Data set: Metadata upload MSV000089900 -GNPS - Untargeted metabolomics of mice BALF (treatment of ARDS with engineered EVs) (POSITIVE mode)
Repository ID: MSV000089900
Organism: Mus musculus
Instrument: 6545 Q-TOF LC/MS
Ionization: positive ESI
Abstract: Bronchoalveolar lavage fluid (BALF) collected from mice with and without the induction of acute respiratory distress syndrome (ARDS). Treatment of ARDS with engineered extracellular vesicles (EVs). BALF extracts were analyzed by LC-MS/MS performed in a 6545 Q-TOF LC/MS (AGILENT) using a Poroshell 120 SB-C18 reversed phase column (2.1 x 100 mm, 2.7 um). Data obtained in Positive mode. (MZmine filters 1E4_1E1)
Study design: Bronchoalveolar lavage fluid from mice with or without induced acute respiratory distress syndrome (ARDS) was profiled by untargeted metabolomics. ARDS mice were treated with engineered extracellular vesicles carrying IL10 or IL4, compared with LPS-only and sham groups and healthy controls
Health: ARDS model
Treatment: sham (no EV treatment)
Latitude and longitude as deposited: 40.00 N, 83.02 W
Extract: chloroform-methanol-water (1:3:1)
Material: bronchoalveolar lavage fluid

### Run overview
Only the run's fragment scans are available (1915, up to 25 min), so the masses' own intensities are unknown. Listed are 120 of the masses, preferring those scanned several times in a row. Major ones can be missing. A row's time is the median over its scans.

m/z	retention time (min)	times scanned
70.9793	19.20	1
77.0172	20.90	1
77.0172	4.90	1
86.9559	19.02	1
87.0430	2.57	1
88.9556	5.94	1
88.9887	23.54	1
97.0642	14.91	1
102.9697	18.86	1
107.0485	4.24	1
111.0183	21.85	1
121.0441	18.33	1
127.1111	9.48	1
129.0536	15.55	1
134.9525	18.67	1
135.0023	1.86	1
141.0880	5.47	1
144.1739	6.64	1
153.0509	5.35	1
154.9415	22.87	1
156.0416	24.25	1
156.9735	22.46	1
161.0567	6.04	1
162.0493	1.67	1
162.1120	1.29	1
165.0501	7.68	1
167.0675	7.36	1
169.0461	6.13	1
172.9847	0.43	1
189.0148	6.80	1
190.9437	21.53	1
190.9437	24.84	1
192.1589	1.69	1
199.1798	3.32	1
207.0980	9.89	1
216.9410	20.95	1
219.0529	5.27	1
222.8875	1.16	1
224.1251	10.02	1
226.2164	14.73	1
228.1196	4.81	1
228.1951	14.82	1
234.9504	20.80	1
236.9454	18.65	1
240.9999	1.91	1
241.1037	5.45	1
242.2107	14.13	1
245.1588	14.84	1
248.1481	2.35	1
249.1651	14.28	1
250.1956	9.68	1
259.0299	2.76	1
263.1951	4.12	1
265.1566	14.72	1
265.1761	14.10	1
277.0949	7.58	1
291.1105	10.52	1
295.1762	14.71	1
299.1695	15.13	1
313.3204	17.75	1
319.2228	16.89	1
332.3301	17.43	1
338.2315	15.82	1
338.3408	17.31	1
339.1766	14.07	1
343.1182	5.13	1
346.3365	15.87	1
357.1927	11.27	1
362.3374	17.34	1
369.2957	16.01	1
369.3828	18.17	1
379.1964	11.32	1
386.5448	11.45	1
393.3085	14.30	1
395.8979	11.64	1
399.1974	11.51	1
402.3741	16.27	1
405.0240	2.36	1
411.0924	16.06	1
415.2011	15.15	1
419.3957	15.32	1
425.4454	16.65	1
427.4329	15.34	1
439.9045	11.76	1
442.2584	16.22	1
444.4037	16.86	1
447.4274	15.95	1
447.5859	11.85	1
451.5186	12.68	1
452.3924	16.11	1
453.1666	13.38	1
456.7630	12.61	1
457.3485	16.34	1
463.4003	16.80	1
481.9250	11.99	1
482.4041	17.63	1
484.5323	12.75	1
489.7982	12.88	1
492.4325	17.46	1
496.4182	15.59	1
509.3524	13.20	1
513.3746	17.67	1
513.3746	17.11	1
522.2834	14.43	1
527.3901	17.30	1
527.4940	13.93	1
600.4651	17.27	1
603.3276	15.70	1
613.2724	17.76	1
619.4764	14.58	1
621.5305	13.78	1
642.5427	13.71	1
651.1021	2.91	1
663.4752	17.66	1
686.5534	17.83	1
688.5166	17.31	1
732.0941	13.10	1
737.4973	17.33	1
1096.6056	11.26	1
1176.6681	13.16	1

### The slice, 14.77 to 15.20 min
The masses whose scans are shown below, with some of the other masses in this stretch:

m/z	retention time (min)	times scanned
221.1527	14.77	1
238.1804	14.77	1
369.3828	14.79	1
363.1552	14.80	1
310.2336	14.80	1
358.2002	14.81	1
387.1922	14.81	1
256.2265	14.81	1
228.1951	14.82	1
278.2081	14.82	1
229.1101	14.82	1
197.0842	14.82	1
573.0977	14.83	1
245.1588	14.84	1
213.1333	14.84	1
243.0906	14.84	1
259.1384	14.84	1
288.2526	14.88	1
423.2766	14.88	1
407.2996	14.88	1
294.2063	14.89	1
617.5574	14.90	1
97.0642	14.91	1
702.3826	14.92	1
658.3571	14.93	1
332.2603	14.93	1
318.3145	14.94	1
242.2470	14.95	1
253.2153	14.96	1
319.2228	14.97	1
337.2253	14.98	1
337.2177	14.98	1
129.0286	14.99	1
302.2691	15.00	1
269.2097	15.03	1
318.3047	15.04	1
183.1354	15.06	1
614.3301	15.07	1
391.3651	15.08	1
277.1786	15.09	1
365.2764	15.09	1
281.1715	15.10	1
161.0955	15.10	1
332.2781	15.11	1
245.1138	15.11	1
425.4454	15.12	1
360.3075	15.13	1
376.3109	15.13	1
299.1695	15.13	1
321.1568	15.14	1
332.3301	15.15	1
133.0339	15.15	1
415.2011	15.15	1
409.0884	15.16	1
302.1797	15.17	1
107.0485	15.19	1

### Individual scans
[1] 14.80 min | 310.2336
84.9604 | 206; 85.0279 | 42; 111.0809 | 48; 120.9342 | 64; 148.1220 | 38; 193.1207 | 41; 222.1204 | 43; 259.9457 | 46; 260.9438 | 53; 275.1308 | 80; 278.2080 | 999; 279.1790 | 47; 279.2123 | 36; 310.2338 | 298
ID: [M+Na]+ of C16H33NO3; a weak lead is CCCCCCCCCCCCCNC(CO)C(=O)O or something close to it. This ion alone may not settle the call. (p = 0.67).
Annotated peaks:
- 85.0279 C4H5O2+
- 111.0809 C7H11O+
- 278.2080 C15H29NNaO2+
- 310.2338 precursor

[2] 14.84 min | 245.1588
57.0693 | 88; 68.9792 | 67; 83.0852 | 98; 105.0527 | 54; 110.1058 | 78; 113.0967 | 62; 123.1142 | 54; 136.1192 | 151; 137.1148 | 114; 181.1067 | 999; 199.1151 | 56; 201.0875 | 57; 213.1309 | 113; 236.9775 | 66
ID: Unassigned.

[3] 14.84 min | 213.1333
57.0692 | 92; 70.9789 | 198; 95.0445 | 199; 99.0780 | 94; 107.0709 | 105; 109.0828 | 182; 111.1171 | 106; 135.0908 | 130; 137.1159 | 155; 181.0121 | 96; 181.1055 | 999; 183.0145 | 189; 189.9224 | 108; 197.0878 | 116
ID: No annotation.

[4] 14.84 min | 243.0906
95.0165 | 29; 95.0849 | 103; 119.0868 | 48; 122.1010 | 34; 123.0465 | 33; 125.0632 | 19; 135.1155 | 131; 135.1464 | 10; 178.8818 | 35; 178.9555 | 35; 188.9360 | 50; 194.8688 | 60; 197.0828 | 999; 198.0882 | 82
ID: No confident match or formula.

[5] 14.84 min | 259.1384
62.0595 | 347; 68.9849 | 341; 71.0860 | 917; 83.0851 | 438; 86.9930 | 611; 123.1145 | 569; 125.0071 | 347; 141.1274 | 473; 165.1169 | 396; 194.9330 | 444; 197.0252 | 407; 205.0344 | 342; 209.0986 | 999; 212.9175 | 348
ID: No annotation.

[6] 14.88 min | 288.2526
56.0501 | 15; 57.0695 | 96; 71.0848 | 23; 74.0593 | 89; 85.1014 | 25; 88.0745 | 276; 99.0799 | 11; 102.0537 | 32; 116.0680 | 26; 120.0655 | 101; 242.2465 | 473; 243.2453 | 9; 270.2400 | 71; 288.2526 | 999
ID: Appears at about the same time as scan 1, and the two masses fit one molecule, C16H33NO3, as [M+Na]+ there and [M+H]+ here. The ion is then C16H34NO3+.
Annotated peaks:
- 57.0695 C4H9+
- 71.0848 C5H11+
- 74.0593 C3H8NO+
- 85.1014 C6H13+
- 88.0745 C4H10NO+
- 102.0537 C4H8NO2+
- 120.0655 C4H10NO3+
- 242.2465 C15H32NO+
- 288.2526 precursor

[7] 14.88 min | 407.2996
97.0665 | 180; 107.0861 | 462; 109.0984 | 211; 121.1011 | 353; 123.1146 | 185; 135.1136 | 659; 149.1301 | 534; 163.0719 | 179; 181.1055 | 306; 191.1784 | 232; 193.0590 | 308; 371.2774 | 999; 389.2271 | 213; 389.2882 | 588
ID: Tentative composition C21H43O7+. Much of the strong signal is not assigned to this ion.

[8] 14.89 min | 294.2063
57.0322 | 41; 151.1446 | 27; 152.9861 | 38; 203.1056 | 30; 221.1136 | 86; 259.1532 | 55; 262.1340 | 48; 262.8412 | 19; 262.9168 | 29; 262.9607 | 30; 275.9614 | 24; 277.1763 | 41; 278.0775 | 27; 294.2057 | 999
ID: Tentative composition C17H28NO3+. A better scan would help confirm this.

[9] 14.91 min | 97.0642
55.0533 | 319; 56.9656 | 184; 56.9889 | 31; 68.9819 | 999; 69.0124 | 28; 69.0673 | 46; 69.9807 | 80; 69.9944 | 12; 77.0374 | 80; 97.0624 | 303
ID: Tentative composition C6H9O+. Possibly formed in the source. Much of the strong signal is not assigned to this ion.

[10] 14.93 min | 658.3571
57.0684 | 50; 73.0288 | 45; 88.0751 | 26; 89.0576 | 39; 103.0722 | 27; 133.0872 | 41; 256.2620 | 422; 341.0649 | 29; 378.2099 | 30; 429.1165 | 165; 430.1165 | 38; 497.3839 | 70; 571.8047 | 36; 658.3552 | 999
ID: No annotation.

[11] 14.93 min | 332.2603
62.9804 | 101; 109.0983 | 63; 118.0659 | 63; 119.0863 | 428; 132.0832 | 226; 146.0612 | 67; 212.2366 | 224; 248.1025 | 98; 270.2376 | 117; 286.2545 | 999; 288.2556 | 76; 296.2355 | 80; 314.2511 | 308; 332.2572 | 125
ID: [M+H]+ of C18H37NO2S; probably CCCCCCCCCCCCCNC(CCSC)C(=O)O or a near isomer. (p = 0.74). Likely class: Carboxylic acids and derivatives.
Annotated peaks:
- 132.0832 C6H14NS+
- 212.2366 C14H30N+
- 286.2545 C17H36NS+
- 314.2511 C18H36NOS+
- 332.2572 precursor
Chance of each structure for C18H37NO2S [M+H]+:
- CCCCCCCCCCCCCNC(CCSC)C(=O)O: 21%
- CCCCCCCCCCCCNC(CCSCC)C(=O)O (in silico): 3%
- not listed: 76%

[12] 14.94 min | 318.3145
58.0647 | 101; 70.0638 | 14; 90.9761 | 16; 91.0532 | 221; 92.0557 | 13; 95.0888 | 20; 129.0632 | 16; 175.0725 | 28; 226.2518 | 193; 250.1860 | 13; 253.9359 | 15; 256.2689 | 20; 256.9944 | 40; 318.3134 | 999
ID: Tentative composition C22H40N+. (p = 0.86). Likely class: Benzene and substituted derivatives. A better scan would help confirm this.
Annotated peaks:
- 58.0647 C3H8N+
- 70.0638 C4H8N+
- 91.0532 C7H7+
- 226.2518 C15H32N+
- 318.3134 precursor

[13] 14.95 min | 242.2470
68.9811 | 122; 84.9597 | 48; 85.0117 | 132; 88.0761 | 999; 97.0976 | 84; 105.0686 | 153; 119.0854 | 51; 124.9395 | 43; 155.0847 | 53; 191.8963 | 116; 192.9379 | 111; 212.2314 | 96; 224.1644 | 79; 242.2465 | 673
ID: Ion C15H32NO+, likely [M+H]+ of C15H31NO; structure open. (p = 0.79).
Annotated peaks:
- 88.0761 C4H10NO+
- 242.2465 precursor
Chance of each structure for C15H31NO [M+H]+:
- octapinol, CCCC(CCC)CC1CCN(CCO)CC1: 16%
- N-tridecylacetamide, CCCCCCCCCCCCCNC(C)=O: 7%
- not listed: 77%

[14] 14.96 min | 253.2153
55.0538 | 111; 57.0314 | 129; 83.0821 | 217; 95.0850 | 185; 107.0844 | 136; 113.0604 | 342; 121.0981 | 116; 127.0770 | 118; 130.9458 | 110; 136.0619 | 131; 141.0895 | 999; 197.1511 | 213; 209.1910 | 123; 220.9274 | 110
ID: Tentative composition C16H29O2+.

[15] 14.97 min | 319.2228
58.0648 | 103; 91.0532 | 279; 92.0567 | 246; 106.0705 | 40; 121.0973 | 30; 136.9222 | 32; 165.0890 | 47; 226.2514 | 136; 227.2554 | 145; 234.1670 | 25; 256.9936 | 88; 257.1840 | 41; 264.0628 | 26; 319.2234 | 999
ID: Ion formula C18H32NaO3+; adduct and structure open. This ion alone may not settle the call.

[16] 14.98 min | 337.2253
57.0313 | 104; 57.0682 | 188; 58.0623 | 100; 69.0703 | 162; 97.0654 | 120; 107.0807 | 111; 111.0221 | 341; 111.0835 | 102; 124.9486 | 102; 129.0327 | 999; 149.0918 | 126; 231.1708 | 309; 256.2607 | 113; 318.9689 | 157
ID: Not annotated.

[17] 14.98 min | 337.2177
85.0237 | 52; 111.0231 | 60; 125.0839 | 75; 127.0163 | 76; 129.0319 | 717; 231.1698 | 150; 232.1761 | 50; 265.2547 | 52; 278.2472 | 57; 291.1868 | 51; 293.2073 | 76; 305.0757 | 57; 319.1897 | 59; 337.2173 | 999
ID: Tentative composition C18H34NaO2S+. This ion alone may not settle the call.

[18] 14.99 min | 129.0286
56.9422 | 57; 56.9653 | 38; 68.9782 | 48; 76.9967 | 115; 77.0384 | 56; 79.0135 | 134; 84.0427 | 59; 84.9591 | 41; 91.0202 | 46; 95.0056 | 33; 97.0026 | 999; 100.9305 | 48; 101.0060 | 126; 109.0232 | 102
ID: Likely inorganic or metal-containing ion. A better scan would help confirm this. (p = 0.75)

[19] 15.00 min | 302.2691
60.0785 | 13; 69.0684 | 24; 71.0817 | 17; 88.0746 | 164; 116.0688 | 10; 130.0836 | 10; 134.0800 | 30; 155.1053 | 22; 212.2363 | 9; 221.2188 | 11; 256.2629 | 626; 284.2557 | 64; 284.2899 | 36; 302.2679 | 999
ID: Ion C17H36NO3+, likely [M+H]+ of C17H35NO3; structure open. (p = 0.97). Likely class: Carboxylic acids and derivatives.
Annotated peaks:
- 88.0746 C4H10NO+
- 134.0800 C5H12NO3+
- 256.2629 C16H34NO+
- 284.2557 C17H34NO2+
- 302.2679 precursor

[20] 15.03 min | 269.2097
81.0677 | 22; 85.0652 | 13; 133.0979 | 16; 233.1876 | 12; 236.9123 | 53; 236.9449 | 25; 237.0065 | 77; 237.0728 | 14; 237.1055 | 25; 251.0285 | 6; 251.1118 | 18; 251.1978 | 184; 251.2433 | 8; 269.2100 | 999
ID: Ion formula C16H29O3+; adduct and structure open. A better scan would help confirm this.

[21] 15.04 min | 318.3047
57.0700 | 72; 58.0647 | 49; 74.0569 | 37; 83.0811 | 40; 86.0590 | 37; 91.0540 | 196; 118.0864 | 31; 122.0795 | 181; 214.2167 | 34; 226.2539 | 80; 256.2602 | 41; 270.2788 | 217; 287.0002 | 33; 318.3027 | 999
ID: No annotation.

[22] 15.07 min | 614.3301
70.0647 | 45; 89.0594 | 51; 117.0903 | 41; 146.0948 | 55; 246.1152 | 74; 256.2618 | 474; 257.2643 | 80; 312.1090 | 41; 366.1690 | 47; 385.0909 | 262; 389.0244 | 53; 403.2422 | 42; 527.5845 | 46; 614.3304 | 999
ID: Unknown.

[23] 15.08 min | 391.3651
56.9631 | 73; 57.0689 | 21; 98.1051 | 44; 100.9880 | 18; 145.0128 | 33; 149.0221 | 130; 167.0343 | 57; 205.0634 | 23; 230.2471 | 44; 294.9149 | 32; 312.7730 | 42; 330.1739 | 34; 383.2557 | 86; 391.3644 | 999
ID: Tentative composition C23H48N2NaO+. This ion alone may not settle the call.

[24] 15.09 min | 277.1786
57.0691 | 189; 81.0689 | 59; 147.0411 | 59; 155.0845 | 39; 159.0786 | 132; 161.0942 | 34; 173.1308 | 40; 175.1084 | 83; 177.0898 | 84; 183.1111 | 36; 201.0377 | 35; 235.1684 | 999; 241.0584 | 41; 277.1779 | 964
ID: Ion formula C17H25O3+; adduct and structure open. (p = 0.92).
Annotated peaks:
- 57.0691 C4H9+
- 81.0689 C6H9+
- 177.0898 C11H13O2+
- 235.1684 C15H23O2+
- 277.1779 precursor

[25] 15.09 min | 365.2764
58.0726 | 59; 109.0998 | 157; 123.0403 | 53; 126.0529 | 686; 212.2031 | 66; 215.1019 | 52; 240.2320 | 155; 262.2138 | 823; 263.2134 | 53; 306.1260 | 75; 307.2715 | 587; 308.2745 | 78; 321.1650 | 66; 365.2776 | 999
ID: [M+Na]+ of C19H38N2O3; probably Lauramidopropyl betaine, CCCCCCCCCCCC(=O)NCCC[N+](C)(C)CC(=O)[O-] or a near isomer. (p = 0.89). Likely class: Carboxylic acids and derivatives.
Annotated peaks:
- 109.0998 C8H13+
- 123.0403 C5H8NaO2+
- 126.0529 C4H9NNaO2+
- 240.2320 C15H30NO+
- 262.2138 C15H29NNaO+
- 365.2776 precursor

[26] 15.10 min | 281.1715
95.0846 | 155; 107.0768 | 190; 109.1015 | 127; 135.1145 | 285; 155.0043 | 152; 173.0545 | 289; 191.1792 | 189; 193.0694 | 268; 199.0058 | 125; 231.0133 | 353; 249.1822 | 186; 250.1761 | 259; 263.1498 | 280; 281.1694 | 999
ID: Tentative composition C14H26NaO4+. This spectrum alone may not be enough to confirm it.

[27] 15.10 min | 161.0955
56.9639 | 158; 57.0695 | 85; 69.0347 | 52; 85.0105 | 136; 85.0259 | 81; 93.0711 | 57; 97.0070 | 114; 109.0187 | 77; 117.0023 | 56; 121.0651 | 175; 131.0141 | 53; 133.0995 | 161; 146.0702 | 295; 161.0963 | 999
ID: Ion formula C11H13O+; adduct and structure open. A better scan would help confirm this.

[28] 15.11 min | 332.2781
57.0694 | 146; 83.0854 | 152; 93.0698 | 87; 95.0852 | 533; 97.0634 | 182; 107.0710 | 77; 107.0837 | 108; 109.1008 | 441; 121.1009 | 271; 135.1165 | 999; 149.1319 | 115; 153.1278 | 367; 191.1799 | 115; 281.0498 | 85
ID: Ion C18H38NO4+, likely [M+NH4]+ of C18H34O4; structure open. (p = 0.88).
Annotated peaks:
- 57.0694 C4H9+
- 83.0854 C6H11+
- 93.0698 C7H9+
- 95.0852 C7H11+
- 97.0634 C6H9O+
- 109.1008 C8H13+
- 121.1009 C9H13+
- 135.1165 C10H15+
- 149.1319 C11H17+
Chance of each structure for C18H34O4 [M+NH4]+:
- CC(C)CC(C)(C#CC(C)(CC(C)C)OCCO)OCCO: 29%
- not listed: 71%

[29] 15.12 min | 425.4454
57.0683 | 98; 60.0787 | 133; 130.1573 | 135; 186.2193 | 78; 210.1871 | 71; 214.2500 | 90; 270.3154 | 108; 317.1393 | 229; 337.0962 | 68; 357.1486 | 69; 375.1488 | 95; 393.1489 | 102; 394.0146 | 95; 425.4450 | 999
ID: Not annotated.

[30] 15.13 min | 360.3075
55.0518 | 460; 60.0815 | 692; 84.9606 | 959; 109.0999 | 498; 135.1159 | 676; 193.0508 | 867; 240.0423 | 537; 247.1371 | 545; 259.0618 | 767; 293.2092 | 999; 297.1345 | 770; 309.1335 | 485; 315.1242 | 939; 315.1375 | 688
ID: Unassigned.

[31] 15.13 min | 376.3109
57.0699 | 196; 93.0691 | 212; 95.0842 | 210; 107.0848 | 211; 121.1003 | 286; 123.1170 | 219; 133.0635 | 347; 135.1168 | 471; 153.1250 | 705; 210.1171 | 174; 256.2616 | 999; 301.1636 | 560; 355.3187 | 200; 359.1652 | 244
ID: No confident match or formula.

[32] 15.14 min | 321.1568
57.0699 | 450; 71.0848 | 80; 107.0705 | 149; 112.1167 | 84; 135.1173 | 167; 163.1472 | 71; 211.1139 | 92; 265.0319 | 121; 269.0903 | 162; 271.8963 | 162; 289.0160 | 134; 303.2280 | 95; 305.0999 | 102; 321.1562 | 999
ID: No annotation.

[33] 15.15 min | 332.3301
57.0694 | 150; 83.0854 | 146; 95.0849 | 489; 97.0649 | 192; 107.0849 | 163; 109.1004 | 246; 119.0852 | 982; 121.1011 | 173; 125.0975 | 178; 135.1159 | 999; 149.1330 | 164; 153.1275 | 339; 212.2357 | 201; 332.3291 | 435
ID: Ion C23H42N+, likely [M]+ of C23H42N; structure open. (p = 0.94).
Annotated peaks:
- 57.0694 C4H9+
- 83.0854 C6H11+
- 95.0849 C7H11+
- 107.0849 C8H11+
- 109.1004 C8H13+
- 119.0852 C9H11+
- 121.1011 C9H13+
- 135.1159 C10H15+
- 212.2357 C14H30N+
- 332.3291 precursor
Chance of each structure for C23H42N [M]+:
- dodecyl-[(4-ethylphenyl)methyl]-dimethylazanium, CCCCCCCCCCCC[N+](C)(C)Cc1ccc(CC)cc1: 48%
- not listed: 52%

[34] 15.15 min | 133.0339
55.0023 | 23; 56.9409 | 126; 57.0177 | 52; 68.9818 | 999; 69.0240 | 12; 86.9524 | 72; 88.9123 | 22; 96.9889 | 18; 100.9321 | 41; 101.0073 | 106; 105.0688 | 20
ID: Probably not a sample metabolite as such: magnesium adduct ion, MgC3H9O4+. (p = 0.74)

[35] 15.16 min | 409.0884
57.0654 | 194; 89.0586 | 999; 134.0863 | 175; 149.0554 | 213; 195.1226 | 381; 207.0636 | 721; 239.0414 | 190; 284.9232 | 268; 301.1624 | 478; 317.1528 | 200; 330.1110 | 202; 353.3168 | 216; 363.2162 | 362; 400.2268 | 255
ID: Tentative composition C20H18NaO8+.

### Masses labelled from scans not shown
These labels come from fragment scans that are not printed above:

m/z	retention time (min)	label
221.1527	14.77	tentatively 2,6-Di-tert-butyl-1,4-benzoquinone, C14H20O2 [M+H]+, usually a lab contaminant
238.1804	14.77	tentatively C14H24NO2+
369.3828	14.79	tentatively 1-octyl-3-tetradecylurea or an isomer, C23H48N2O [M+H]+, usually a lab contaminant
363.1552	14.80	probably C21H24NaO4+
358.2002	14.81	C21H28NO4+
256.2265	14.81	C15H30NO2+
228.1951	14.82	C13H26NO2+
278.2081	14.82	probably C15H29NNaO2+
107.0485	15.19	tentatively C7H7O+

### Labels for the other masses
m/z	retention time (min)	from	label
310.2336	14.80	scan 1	tentatively CCCCCCCCCCCCCNC(CO)C(=O)O or an isomer, C16H33NO3 [M+Na]+
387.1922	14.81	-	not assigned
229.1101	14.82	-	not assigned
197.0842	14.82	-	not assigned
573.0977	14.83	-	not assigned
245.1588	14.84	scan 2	not assigned
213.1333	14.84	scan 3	not assigned
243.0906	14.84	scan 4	not assigned
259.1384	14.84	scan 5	not assigned
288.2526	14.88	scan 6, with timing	probably [M+H]+ of the molecule that gives 310.2336 (tentatively CCCCCCCCCCCCCNC(CO)C(=O)O or an isomer)
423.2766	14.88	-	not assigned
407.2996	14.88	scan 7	tentatively C21H43O7+ (the spectrum may be mixed)
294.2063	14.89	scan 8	tentatively C17H28NO3+
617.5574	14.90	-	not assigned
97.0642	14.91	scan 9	tentatively C6H9O+ (the spectrum may be mixed)
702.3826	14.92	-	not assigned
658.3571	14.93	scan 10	not assigned
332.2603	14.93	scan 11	likely CCCCCCCCCCCCCNC(CCSC)C(=O)O or an isomer, C18H37NO2S [M+H]+
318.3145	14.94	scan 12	tentatively C22H40N+
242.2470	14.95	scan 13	probably C15H31NO [M+H]+
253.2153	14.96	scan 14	tentatively C16H29O2+
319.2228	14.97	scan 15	probably C18H32NaO3+
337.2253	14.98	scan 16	not assigned
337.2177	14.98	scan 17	tentatively C18H34NaO2S+
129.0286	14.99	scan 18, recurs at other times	probably an inorganic or metal-containing ion (perhaps background, or a peak's tail)
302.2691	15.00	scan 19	probably C17H35NO3 [M+H]+
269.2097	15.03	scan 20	probably C16H29O3+
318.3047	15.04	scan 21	not assigned
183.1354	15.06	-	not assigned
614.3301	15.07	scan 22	not assigned
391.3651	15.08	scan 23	tentatively C23H48N2NaO+
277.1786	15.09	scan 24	C17H25O3+
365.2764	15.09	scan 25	likely Lauramidopropyl betaine or an isomer, C19H38N2O3 [M+Na]+, usually a lab contaminant
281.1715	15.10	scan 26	tentatively C14H26NaO4+
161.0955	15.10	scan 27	probably C11H13O+
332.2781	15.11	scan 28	probably C18H34O4 [M+NH4]+
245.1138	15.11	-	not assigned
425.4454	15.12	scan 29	not assigned
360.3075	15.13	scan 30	not assigned
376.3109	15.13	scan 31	not assigned
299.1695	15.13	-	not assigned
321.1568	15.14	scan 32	not assigned
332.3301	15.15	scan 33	probably C23H42N [M]+
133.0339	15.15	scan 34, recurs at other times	probably a magnesium adduct ion (perhaps background, or a peak's tail)
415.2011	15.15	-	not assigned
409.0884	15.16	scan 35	tentatively C20H18NaO8+
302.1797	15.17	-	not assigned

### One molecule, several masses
- At 14.80 min, 2 masses probably come from one molecule, tentatively CCCCCCCCCCCCCNC(CO)C(=O)O or an isomer (C16H33NO3): 310.2336 [M+Na]+ and 288.2526 [M+H]+.